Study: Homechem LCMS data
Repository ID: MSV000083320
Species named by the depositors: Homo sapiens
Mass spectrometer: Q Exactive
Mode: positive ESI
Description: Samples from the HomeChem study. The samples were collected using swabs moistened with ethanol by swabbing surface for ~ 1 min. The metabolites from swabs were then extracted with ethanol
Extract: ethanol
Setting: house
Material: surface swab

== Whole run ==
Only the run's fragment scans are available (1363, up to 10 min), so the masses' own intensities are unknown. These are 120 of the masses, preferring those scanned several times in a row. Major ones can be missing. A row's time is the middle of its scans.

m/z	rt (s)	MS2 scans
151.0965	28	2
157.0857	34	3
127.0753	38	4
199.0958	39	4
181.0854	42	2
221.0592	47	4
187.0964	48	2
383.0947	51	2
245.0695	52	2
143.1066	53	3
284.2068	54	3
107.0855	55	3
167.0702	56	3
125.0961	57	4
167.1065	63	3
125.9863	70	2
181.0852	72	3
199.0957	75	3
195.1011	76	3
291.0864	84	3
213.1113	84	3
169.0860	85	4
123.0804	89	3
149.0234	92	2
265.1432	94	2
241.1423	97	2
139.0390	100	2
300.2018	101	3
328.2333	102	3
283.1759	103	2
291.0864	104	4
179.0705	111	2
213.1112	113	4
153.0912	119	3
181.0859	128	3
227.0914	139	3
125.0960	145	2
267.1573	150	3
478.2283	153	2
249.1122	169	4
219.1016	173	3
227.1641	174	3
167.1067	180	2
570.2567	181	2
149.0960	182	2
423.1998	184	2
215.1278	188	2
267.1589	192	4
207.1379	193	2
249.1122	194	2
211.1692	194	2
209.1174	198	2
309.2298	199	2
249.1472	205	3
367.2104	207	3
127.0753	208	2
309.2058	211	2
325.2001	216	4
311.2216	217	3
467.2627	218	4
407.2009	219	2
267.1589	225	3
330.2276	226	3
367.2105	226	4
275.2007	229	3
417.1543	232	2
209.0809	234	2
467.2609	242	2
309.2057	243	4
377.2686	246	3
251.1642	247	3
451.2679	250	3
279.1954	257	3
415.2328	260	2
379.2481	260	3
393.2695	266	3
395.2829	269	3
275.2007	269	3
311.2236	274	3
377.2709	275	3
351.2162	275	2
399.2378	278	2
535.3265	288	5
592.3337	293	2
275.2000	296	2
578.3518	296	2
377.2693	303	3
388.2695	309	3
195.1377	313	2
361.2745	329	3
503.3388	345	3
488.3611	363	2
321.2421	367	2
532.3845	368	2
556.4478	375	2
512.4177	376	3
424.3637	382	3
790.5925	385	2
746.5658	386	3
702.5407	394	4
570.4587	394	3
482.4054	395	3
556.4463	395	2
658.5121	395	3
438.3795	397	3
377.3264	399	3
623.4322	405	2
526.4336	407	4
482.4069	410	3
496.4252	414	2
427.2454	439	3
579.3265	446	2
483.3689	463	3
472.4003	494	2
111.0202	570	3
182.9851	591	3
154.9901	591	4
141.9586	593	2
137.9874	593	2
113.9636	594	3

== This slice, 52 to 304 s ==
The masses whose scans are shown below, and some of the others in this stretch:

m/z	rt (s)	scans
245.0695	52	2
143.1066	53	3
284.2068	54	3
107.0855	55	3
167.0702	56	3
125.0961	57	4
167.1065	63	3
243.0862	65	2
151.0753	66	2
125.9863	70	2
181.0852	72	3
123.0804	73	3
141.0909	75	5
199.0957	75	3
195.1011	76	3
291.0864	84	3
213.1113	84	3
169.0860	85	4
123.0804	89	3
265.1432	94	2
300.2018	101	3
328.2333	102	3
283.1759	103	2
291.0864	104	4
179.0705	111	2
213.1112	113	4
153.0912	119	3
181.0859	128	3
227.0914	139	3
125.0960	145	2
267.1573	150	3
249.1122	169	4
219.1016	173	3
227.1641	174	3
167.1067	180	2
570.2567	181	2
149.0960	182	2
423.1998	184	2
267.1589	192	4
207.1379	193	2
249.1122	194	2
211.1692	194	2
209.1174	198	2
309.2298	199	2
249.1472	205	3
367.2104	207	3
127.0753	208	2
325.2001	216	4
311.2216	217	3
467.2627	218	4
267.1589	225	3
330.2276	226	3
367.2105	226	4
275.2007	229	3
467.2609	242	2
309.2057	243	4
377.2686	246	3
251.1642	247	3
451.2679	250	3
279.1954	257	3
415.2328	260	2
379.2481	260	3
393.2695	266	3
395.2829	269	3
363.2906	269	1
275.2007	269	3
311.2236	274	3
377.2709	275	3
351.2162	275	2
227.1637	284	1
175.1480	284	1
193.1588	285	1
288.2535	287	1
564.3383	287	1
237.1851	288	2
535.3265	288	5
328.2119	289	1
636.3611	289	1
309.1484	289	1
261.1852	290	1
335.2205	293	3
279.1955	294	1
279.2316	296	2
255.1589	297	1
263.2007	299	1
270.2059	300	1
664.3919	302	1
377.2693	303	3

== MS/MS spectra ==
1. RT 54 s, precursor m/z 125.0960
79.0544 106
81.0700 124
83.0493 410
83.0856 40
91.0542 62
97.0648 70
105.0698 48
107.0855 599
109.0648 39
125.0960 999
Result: The ion is C8H13O+. Estimated probability 1.00.
Assigned peaks:
79.0544 C6H7+ (loss of C2H6O)
81.0700 C6H9+ (loss of C2H4O)
83.0493 C5H7O+ (loss of C3H6)
83.0856 C6H11+ (loss of C2H2O)
91.0542 C7H7+
97.0648 C6H9O+ (loss of C2H4)
107.0855 C8H11+ (loss of H2O)
109.0648 C7H9O+ (loss of CH4)
125.0960 C8H13O+ precursor

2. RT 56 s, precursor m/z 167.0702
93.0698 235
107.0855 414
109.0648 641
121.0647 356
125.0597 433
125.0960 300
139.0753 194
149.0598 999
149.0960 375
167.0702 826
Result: The ion is C9H11O3+. Estimated probability 1.00.
Assigned peaks:
93.0698 C7H9+ (loss of C2H2O3)
109.0648 C7H9O+ (loss of C2H2O2)
121.0647 C8H9O+ (loss of CH2O2)
125.0597 C7H9O2+ (loss of C2H2O)
139.0753 C8H11O2+ (loss of CO)
149.0598 C9H9O2+ (loss of H2O)
167.0702 C9H11O3+ precursor

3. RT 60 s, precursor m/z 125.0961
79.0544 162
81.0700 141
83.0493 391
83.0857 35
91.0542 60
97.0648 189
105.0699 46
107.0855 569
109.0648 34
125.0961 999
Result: The ion is C8H13O+. Estimated probability 1.00. Class: Organooxygen compounds.
Assigned peaks:
79.0544 C6H7+ (loss of C2H6O)
81.0700 C6H9+ (loss of C2H4O)
83.0493 C5H7O+ (loss of C3H6)
83.0857 C6H11+ (loss of C2H2O)
91.0542 C7H7+
97.0648 C6H9O+ (loss of C2H4)
107.0855 C8H11+ (loss of H2O)
109.0648 C7H9O+ (loss of CH4)
125.0961 C8H13O+ precursor

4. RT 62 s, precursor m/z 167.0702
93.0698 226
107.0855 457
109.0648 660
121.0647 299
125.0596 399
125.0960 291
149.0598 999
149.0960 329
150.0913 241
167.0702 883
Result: The ion is C9H11O3+. Estimated probability 1.00.
Assigned peaks:
93.0698 C7H9+ (loss of C2H2O3)
109.0648 C7H9O+ (loss of C2H2O2)
121.0647 C8H9O+ (loss of CH2O2)
125.0596 C7H9O2+ (loss of C2H2O)
149.0598 C9H9O2+ (loss of H2O)
167.0702 C9H11O3+ precursor

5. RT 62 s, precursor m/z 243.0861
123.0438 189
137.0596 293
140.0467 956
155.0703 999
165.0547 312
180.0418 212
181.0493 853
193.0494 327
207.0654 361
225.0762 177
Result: Ion C11H15O6+, likely [M+H]+ of C11H14O6; structure open. Estimated probability 1.00. Class: Organooxygen compounds.
Chance of each structure for C11H14O6 [M+H]+:
2,3-dihydroxy-1-(4-hydroxy-3,5-dimethoxyphenyl)propan-1-one, COc1cc(C(=O)C(O)CO)cc(OC)c1O: 0.48
methyl 2-hydroxy-2-(4-hydroxy-3,5-dimethoxyphenyl)acetate, COC(=O)C(O)c1cc(OC)c(O)c(OC)c1: 0.04
not listed: 0.48
Assigned peaks:
123.0438 C7H7O2+
137.0596 C8H9O2+
140.0467 C7H8O3+•
155.0703 C8H11O3+ (loss of C3H4O3)
165.0547 C9H9O3+ (loss of C2H6O3)
180.0418 C9H8O4+•
181.0493 C9H9O4+ (loss of C2H6O2)
193.0494 C10H9O4+
207.0654 C11H11O4+ (loss of 2 H2O)
225.0762 C11H13O5+ (loss of H2O)

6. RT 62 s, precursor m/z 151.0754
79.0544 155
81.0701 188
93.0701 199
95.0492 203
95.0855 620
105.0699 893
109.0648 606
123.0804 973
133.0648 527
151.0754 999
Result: The ion is C9H11O2+. Estimated probability 1.00.
Assigned peaks:
79.0544 C6H7+ (loss of C3H4O2)
81.0701 C6H9+ (loss of C3H2O2)
93.0701 C7H9+ (loss of C2H2O2)
95.0492 C6H7O+ (loss of C3H4O)
95.0855 C7H11+ (loss of C2O2)
105.0699 C8H9+ (loss of CH2O2)
109.0648 C7H9O+ (loss of C2H2O)
123.0804 C8H11O+ (loss of CO)
133.0648 C9H9O+ (loss of H2O)
151.0754 C9H11O2+ precursor

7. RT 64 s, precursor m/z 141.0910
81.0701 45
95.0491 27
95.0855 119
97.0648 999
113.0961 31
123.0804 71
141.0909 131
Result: The ion is C8H13O2+. Estimated probability 1.00.
Assigned peaks:
81.0701 C6H9+ (loss of C2H4O2)
95.0855 C7H11+ (loss of CH2O2)
97.0648 C6H9O+ (loss of C2H4O)
123.0804 C8H11O+ (loss of H2O)
141.0909 C8H13O2+ precursor

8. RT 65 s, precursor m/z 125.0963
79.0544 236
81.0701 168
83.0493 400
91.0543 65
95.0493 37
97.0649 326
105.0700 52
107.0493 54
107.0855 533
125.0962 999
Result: The ion is C8H13O+. Estimated probability 1.00. Class: Organooxygen compounds.
Assigned peaks:
79.0544 C6H7+ (loss of C2H6O)
81.0701 C6H9+ (loss of C2H4O)
83.0493 C5H7O+ (loss of C3H6)
91.0543 C7H7+
95.0493 C6H7O+ (loss of C2H6)
97.0649 C6H9O+ (loss of C2H4)
107.0855 C8H11+ (loss of H2O)
125.0962 C8H13O+ precursor

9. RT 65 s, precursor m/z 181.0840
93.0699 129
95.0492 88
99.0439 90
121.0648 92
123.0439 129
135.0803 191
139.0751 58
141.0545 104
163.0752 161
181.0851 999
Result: The ion is C10H13O3+. Estimated probability 0.91.
Assigned peaks:
93.0699 C7H9+ (loss of C3H4O3)
95.0492 C6H7O+ (loss of C4H6O2)
99.0439 C5H7O2+ (loss of C5H6O)
121.0648 C8H9O+ (loss of C2H4O2)
123.0439 C7H7O2+ (loss of C3H6O)
135.0803 C9H11O+ (loss of CH2O2)
139.0751 C8H11O2+ (loss of C2H2O)
141.0545 C7H9O3+ (loss of C3H4)
163.0752 C10H11O2+ (loss of H2O)
181.0851 C10H13O3+ precursor

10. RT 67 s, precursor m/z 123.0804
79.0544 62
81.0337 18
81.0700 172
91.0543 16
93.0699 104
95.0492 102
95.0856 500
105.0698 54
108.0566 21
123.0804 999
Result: The ion is C8H11O+. Estimated probability 1.00.
Assigned peaks:
79.0544 C6H7+ (loss of C2H4O)
81.0700 C6H9+ (loss of C2H2O)
93.0699 C7H9+ (loss of CH2O)
95.0492 C6H7O+ (loss of C2H4)
95.0856 C7H11+ (loss of CO)
105.0698 C8H9+ (loss of H2O)
123.0804 C8H11O+ precursor

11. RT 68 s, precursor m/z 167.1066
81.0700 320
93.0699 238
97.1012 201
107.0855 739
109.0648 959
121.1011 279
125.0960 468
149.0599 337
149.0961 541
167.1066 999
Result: The ion is C10H15O2+. Estimated probability 1.00.
Assigned peaks:
81.0700 C6H9+ (loss of C4H6O2)
93.0699 C7H9+ (loss of C3H6O2)
97.1012 C7H13+ (loss of C3H2O2)
107.0855 C8H11+ (loss of C2H4O2)
109.0648 C7H9O+ (loss of C3H6O)
121.1011 C9H13+ (loss of CH2O2)
125.0960 C8H13O+ (loss of C2H2O)
149.0961 C10H13O+ (loss of H2O)
167.1066 C10H15O2+ precursor

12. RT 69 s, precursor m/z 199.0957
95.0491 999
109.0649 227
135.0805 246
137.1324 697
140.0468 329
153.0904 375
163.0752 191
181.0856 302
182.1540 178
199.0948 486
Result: The ion is C10H15O4+. Estimated probability 1.00.
Assigned peaks:
95.0491 C6H7O+
109.0649 C7H9O+ (loss of C3H6O3)
135.0805 C9H11O+ (loss of CH2O2 + H2O)
140.0468 C7H8O3+•
153.0904 C9H13O2+ (loss of CH2O2)
163.0752 C10H11O2+ (loss of 2 H2O)
181.0856 C10H13O3+ (loss of H2O)
199.0948 C10H15O4+ precursor

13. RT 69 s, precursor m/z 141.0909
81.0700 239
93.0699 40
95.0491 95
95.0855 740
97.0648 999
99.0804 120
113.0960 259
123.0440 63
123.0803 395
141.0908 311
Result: The ion is C8H13O2+. Estimated probability 1.00.
Assigned peaks:
81.0700 C6H9+ (loss of C2H4O2)
95.0491 C6H7O+ (loss of C2H6O)
95.0855 C7H11+ (loss of CH2O2)
97.0648 C6H9O+ (loss of C2H4O)
99.0804 C6H11O+ (loss of C2H2O)
113.0960 C7H13O+ (loss of CO)
123.0803 C8H11O+ (loss of H2O)
141.0908 C8H13O2+ precursor

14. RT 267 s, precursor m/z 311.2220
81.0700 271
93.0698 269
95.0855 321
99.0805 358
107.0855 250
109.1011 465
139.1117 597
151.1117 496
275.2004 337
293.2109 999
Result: The ion is C18H31O4+. Estimated probability 1.00. Class: Fatty Acyls.
Assigned peaks:
81.0700 C6H9+
93.0698 C7H9+
95.0855 C7H11+
99.0805 C6H11O+
107.0855 C8H11+
109.1011 C8H13+
139.1117 C9H15O+
151.1117 C10H15O+
275.2004 C18H27O2+ (loss of 2 H2O)
293.2109 C18H29O3+ (loss of H2O)

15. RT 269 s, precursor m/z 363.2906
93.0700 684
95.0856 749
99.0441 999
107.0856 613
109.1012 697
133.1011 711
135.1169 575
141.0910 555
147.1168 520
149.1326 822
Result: Best ion formula, uncertain: C23H39O3+. Estimated probability 0.77.
Assigned peaks:
93.0700 C7H9+
95.0856 C7H11+
99.0441 C5H7O2+
107.0856 C8H11+
109.1012 C8H13+
133.1011 C10H13+
135.1169 C10H15+
141.0910 C8H13O2+
147.1168 C11H15+
149.1326 C11H17+

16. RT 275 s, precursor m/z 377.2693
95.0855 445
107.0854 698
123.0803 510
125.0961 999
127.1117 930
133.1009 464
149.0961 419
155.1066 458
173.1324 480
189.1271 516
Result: Formula only (level 4): ion C23H37O4+; adduct uncertain.
Assigned peaks:
95.0855 C7H11+
107.0854 C8H11+
123.0803 C8H11O+
125.0961 C8H13O+
127.1117 C8H15O+
133.1009 C10H13+
149.0961 C10H13O+
155.1066 C9H15O2+
173.1324 C13H17+
189.1271 C13H17O+

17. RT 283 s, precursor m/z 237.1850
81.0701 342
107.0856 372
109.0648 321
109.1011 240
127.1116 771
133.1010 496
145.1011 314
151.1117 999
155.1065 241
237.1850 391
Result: The ion is C15H25O2+. Estimated probability 1.00.
Assigned peaks:
81.0701 C6H9+
107.0856 C8H11+
109.0648 C7H9O+
109.1011 C8H13+
127.1116 C8H15O+
133.1010 C10H13+
151.1117 C10H15O+ (loss of C5H10O)
155.1065 C9H15O2+ (loss of C6H10)
237.1850 C15H25O2+ precursor

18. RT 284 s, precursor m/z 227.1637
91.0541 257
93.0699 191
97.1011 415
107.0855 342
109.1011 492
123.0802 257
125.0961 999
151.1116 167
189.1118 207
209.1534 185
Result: The ion is C13H23O3+. Estimated probability 1.00.
Assigned peaks:
91.0541 C7H7+
93.0699 C7H9+
97.1011 C7H13+
107.0855 C8H11+
109.1011 C8H13+
123.0802 C8H11O+
125.0961 C8H13O+
151.1116 C10H15O+ (loss of C3H8O2)
209.1534 C13H21O2+ (loss of H2O)

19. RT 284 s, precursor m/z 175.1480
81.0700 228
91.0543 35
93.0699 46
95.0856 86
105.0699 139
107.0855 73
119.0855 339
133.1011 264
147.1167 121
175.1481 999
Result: The ion is C13H19+. Estimated probability 1.00.
Assigned peaks:
81.0700 C6H9+ (loss of C7H10)
91.0543 C7H7+ (loss of C6H12)
93.0699 C7H9+ (loss of C6H10)
95.0856 C7H11+ (loss of C6H8)
105.0699 C8H9+ (loss of C5H10)
107.0855 C8H11+ (loss of C5H8)
119.0855 C9H11+ (loss of C4H8)
133.1011 C10H13+ (loss of C3H6)
147.1167 C11H15+ (loss of C2H4)
175.1481 C13H19+ precursor

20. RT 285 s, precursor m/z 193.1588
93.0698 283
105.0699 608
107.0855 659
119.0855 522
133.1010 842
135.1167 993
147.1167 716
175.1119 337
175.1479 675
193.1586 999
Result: The ion is C13H21O+. Estimated probability 1.00.
Assigned peaks:
93.0698 C7H9+
105.0699 C8H9+ (loss of C5H12O)
107.0855 C8H11+ (loss of C5H10O)
119.0855 C9H11+ (loss of C4H10O)
133.1010 C10H13+ (loss of C3H8O)
135.1167 C10H15+ (loss of C3H6O)
147.1167 C11H15+ (loss of C2H6O)
175.1479 C13H19+ (loss of H2O)
193.1586 C13H21O+ precursor

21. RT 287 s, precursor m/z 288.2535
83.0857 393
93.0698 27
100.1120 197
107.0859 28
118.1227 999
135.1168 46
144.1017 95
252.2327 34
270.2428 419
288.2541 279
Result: Ion C16H34NO3+, likely [M+H]+ of C16H33NO3; structure open. Estimated probability 1.00. Class: Fatty Acyls.
Assigned peaks:
83.0857 C6H11+
100.1120 C6H14N+
118.1227 C6H16NO+
135.1168 C10H15+
144.1017 C7H14NO2+
270.2428 C16H32NO2+ (loss of H2O)
288.2541 C16H34NO3+ precursor

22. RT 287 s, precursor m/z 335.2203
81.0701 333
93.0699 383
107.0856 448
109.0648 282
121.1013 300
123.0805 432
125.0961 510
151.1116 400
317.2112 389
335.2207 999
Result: The ion is C20H31O4+. Estimated probability 1.00.
Assigned peaks:
81.0701 C6H9+
93.0699 C7H9+
107.0856 C8H11+
109.0648 C7H9O+
121.1013 C9H13+
123.0805 C8H11O+
125.0961 C8H13O+
151.1116 C10H15O+
317.2112 C20H29O3+ (loss of H2O)
335.2207 C20H31O4+ precursor

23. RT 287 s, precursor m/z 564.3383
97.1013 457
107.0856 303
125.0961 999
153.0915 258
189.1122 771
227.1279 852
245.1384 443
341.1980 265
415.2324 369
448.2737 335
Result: Ion C27H50NO11+, likely [M+NH4]+ of C27H46O11; structure open. Estimated probability 0.92.
Assigned peaks:
97.1013 C7H13+
107.0856 C8H11+
125.0961 C8H13O+
153.0915 C9H13O2+
189.1122 C9H17O4+
227.1279 C12H19O4+
245.1384 C12H21O5+
415.2324 C21H35O8+

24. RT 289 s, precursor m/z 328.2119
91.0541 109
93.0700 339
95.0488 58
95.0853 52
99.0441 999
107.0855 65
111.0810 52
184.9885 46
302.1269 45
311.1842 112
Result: The ion is C17H30NO5+. Estimated probability 1.00.
Assigned peaks:
91.0541 C7H7+
93.0700 C7H9+
95.0488 C6H7O+
95.0853 C7H11+
99.0441 C5H7O2+
107.0855 C8H11+
111.0810 C7H11O+
311.1842 C17H27O5+ (loss of NH3)

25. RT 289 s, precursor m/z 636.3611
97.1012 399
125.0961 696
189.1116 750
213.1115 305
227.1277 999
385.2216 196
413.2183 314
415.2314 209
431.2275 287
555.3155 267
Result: Ion C30H54NO13+, likely [M+NH4]+ of C30H50O13; structure open. Estimated probability 0.98.
Assigned peaks:
97.1012 C7H13+
125.0961 C8H13O+
189.1116 C9H17O4+
213.1115 C11H17O4+
227.1277 C12H19O4+
385.2216 C20H33O7+
413.2183 C21H33O8+
415.2314 C21H35O8+
431.2275 C21H35O9+
555.3155 C29H47O10+

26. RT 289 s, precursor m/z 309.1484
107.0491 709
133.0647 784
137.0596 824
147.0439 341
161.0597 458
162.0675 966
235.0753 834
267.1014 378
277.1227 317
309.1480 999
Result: The ion is C20H21O3+. Estimated probability 0.98.
Assigned peaks:
107.0491 C7H7O+
133.0647 C9H9O+
137.0596 C8H9O2+
147.0439 C9H7O2+
161.0597 C10H9O2+
162.0675 C10H10O2+•
235.0753 C16H11O2+ (loss of C4H10O)
267.1014 C17H15O3+ (loss of C3H6)
277.1227 C19H17O2+ (loss of CH4O)
309.1480 C20H21O3+ precursor

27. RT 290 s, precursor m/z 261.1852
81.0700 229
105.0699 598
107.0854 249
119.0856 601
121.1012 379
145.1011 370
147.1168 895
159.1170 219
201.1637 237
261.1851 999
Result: The ion is C17H25O2+. Estimated probability 1.00.
Assigned peaks:
81.0700 C6H9+
105.0699 C8H9+
107.0854 C8H11+
119.0856 C9H11+
121.1012 C9H13+
145.1011 C11H13+
147.1168 C11H15+
159.1170 C12H15+
201.1637 C15H21+ (loss of C2H4O2)
261.1851 C17H25O2+ precursor

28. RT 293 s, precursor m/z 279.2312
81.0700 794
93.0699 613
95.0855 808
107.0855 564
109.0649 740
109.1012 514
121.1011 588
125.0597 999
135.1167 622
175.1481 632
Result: The ion is C18H31O2+. Estimated probability 1.00.
Assigned peaks:
81.0700 C6H9+
93.0699 C7H9+
95.0855 C7H11+
107.0855 C8H11+
109.0649 C7H9O+
109.1012 C8H13+
121.1011 C9H13+
125.0597 C7H9O2+
135.1167 C10H15+
175.1481 C13H19+

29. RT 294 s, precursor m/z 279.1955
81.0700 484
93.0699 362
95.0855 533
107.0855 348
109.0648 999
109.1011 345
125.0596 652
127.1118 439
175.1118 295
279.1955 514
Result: The ion is C17H27O3+. Estimated probability 1.00.
Assigned peaks:
81.0700 C6H9+
93.0699 C7H9+
95.0855 C7H11+
107.0855 C8H11+
109.0648 C7H9O+
109.1011 C8H13+
125.0596 C7H9O2+
127.1118 C8H15O+
175.1118 C12H15O+
279.1955 C17H27O3+ precursor

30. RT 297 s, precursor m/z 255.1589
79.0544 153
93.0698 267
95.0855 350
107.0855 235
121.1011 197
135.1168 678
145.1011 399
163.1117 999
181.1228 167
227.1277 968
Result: Ion C14H23O4+, likely [M+H]+ of C14H22O4; structure open. Estimated probability 0.98.
Assigned peaks:
79.0544 C6H7+
93.0698 C7H9+
95.0855 C7H11+
107.0855 C8H11+
121.1011 C9H13+
135.1168 C10H15+
145.1011 C11H13+
163.1117 C11H15O+ (loss of C3H8O3)
181.1228 C11H17O2+ (loss of C3H6O2)
227.1277 C12H19O4+ (loss of C2H4)

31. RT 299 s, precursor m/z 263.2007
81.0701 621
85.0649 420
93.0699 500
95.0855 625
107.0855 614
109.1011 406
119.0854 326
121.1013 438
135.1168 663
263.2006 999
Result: The ion is C17H27O2+. Estimated probability 1.00.
Assigned peaks:
81.0701 C6H9+
85.0649 C5H9O+
93.0699 C7H9+
95.0855 C7H11+
107.0855 C8H11+
109.1011 C8H13+
119.0854 C9H11+
121.1013 C9H13+
135.1168 C10H15+
263.2006 C17H27O2+ precursor

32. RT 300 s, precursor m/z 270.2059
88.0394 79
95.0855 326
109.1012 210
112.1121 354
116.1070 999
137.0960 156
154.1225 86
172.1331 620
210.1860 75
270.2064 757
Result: Ion C15H28NO3+, likely [M+H]+ of C15H27NO3; structure open. Estimated probability 0.97. Class: Fatty Acyls.
Assigned peaks:
88.0394 C3H6NO2+
95.0855 C7H11+
109.1012 C8H13+
112.1121 C7H14N+
116.1070 C6H14NO+
137.0960 C9H13O+
154.1225 C9H16NO+
172.1331 C9H18NO2+ (loss of C6H10O)
210.1860 C13H24NO+ (loss of C2H4O2)
270.2064 C15H28NO3+ precursor

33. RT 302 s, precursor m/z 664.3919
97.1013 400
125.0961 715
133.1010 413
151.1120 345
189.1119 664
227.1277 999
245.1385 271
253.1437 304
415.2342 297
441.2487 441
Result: Ion C32H58NO13+, likely [M+NH4]+ of C32H54O13; structure open. Estimated probability 0.98.
Assigned peaks:
97.1013 C7H13+
125.0961 C8H13O+
133.1010 C10H13+
151.1120 C10H15O+
189.1119 C9H17O4+
227.1277 C12H19O4+
245.1385 C12H21O5+
253.1437 C14H21O4+
441.2487 C23H37O8+

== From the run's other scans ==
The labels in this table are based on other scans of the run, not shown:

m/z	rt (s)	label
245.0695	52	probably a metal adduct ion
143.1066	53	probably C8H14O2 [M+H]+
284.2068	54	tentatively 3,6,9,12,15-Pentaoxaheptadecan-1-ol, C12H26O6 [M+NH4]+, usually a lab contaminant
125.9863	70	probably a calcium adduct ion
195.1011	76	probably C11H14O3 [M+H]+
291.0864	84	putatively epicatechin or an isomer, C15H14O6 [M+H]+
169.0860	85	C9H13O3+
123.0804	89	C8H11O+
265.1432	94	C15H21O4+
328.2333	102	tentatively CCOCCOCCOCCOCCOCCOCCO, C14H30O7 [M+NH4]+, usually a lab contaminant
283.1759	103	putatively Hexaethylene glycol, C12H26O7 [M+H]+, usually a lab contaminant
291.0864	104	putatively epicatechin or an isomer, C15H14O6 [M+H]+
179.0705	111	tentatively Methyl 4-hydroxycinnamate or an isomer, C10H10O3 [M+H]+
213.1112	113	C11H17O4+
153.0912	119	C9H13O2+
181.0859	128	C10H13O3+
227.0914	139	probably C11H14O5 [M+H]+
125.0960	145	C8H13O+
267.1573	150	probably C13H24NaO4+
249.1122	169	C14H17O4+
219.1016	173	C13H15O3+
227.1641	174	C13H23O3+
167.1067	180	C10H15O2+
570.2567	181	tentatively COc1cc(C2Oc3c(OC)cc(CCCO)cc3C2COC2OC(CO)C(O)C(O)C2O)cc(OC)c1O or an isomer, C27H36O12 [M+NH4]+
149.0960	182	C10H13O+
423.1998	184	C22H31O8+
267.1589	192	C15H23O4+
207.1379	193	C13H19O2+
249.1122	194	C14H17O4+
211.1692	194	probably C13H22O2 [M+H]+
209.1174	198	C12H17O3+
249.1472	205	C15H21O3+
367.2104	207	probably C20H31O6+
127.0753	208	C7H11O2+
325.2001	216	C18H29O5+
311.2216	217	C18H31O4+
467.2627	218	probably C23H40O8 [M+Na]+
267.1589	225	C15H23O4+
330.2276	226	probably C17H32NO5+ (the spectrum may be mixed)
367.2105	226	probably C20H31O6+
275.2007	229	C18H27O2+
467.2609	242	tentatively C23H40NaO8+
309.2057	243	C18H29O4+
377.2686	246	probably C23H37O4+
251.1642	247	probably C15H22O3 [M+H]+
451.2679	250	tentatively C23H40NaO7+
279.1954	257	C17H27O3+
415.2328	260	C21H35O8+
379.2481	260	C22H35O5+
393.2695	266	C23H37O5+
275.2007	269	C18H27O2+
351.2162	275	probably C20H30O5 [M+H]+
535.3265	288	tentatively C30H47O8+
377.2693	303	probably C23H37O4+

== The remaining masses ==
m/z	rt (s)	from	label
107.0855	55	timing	probably [M+H-2H2O]+ of the molecule that gives 143.1066 (C8H14O2)
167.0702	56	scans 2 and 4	C9H11O3+
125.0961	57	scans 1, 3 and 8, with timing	probably [M+H-H2O]+ of the molecule that gives 143.1066 (C8H14O2)
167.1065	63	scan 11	C10H15O2+
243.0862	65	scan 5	probably C11H14O6 [M+H]+
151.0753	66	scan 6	C9H11O2+
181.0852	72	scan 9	C10H13O3+
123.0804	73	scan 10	C8H11O+
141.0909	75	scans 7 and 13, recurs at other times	C8H13O2+ (perhaps background, or a peak's tail)
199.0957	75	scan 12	C10H15O4+
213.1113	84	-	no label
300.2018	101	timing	probably [M+NH4]+ of the molecule that gives 283.1759 (putatively Hexaethylene glycol), usually a lab contaminant
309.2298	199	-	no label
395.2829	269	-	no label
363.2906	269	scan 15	tentatively C23H39O3+
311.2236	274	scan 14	C18H31O4+
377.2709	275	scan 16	C23H37O4+
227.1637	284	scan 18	C13H23O3+
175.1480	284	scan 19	C13H19+
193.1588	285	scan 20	C13H21O+
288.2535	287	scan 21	probably C16H33NO3 [M+H]+
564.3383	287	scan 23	probably C27H46O11 [M+NH4]+
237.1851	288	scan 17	C15H25O2+
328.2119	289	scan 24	C17H30NO5+
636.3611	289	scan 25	probably C30H50O13 [M+NH4]+
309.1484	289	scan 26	C20H21O3+
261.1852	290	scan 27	C17H25O2+
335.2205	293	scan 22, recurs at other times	C20H31O4+ (perhaps background, or a peak's tail)
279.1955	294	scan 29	C17H27O3+
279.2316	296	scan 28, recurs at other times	C18H31O2+ (perhaps background, or a peak's tail)
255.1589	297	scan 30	probably C14H22O4 [M+H]+
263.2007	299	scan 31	C17H27O2+
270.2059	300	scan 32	probably C15H27NO3 [M+H]+
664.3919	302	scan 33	probably C32H54O13 [M+NH4]+

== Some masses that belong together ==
- At 53 s, 3 masses probably come from one molecule, C8H14O2: 143.1066 [M+H]+, 125.0961 [M+H-H2O]+ and 107.0855 [M+H-2H2O]+.
- At 103 s, 2 masses probably come from one molecule, putatively Hexaethylene glycol (C12H26O7), usually a lab contaminant: 283.1759 [M+H]+ and 300.2018 [M+NH4]+.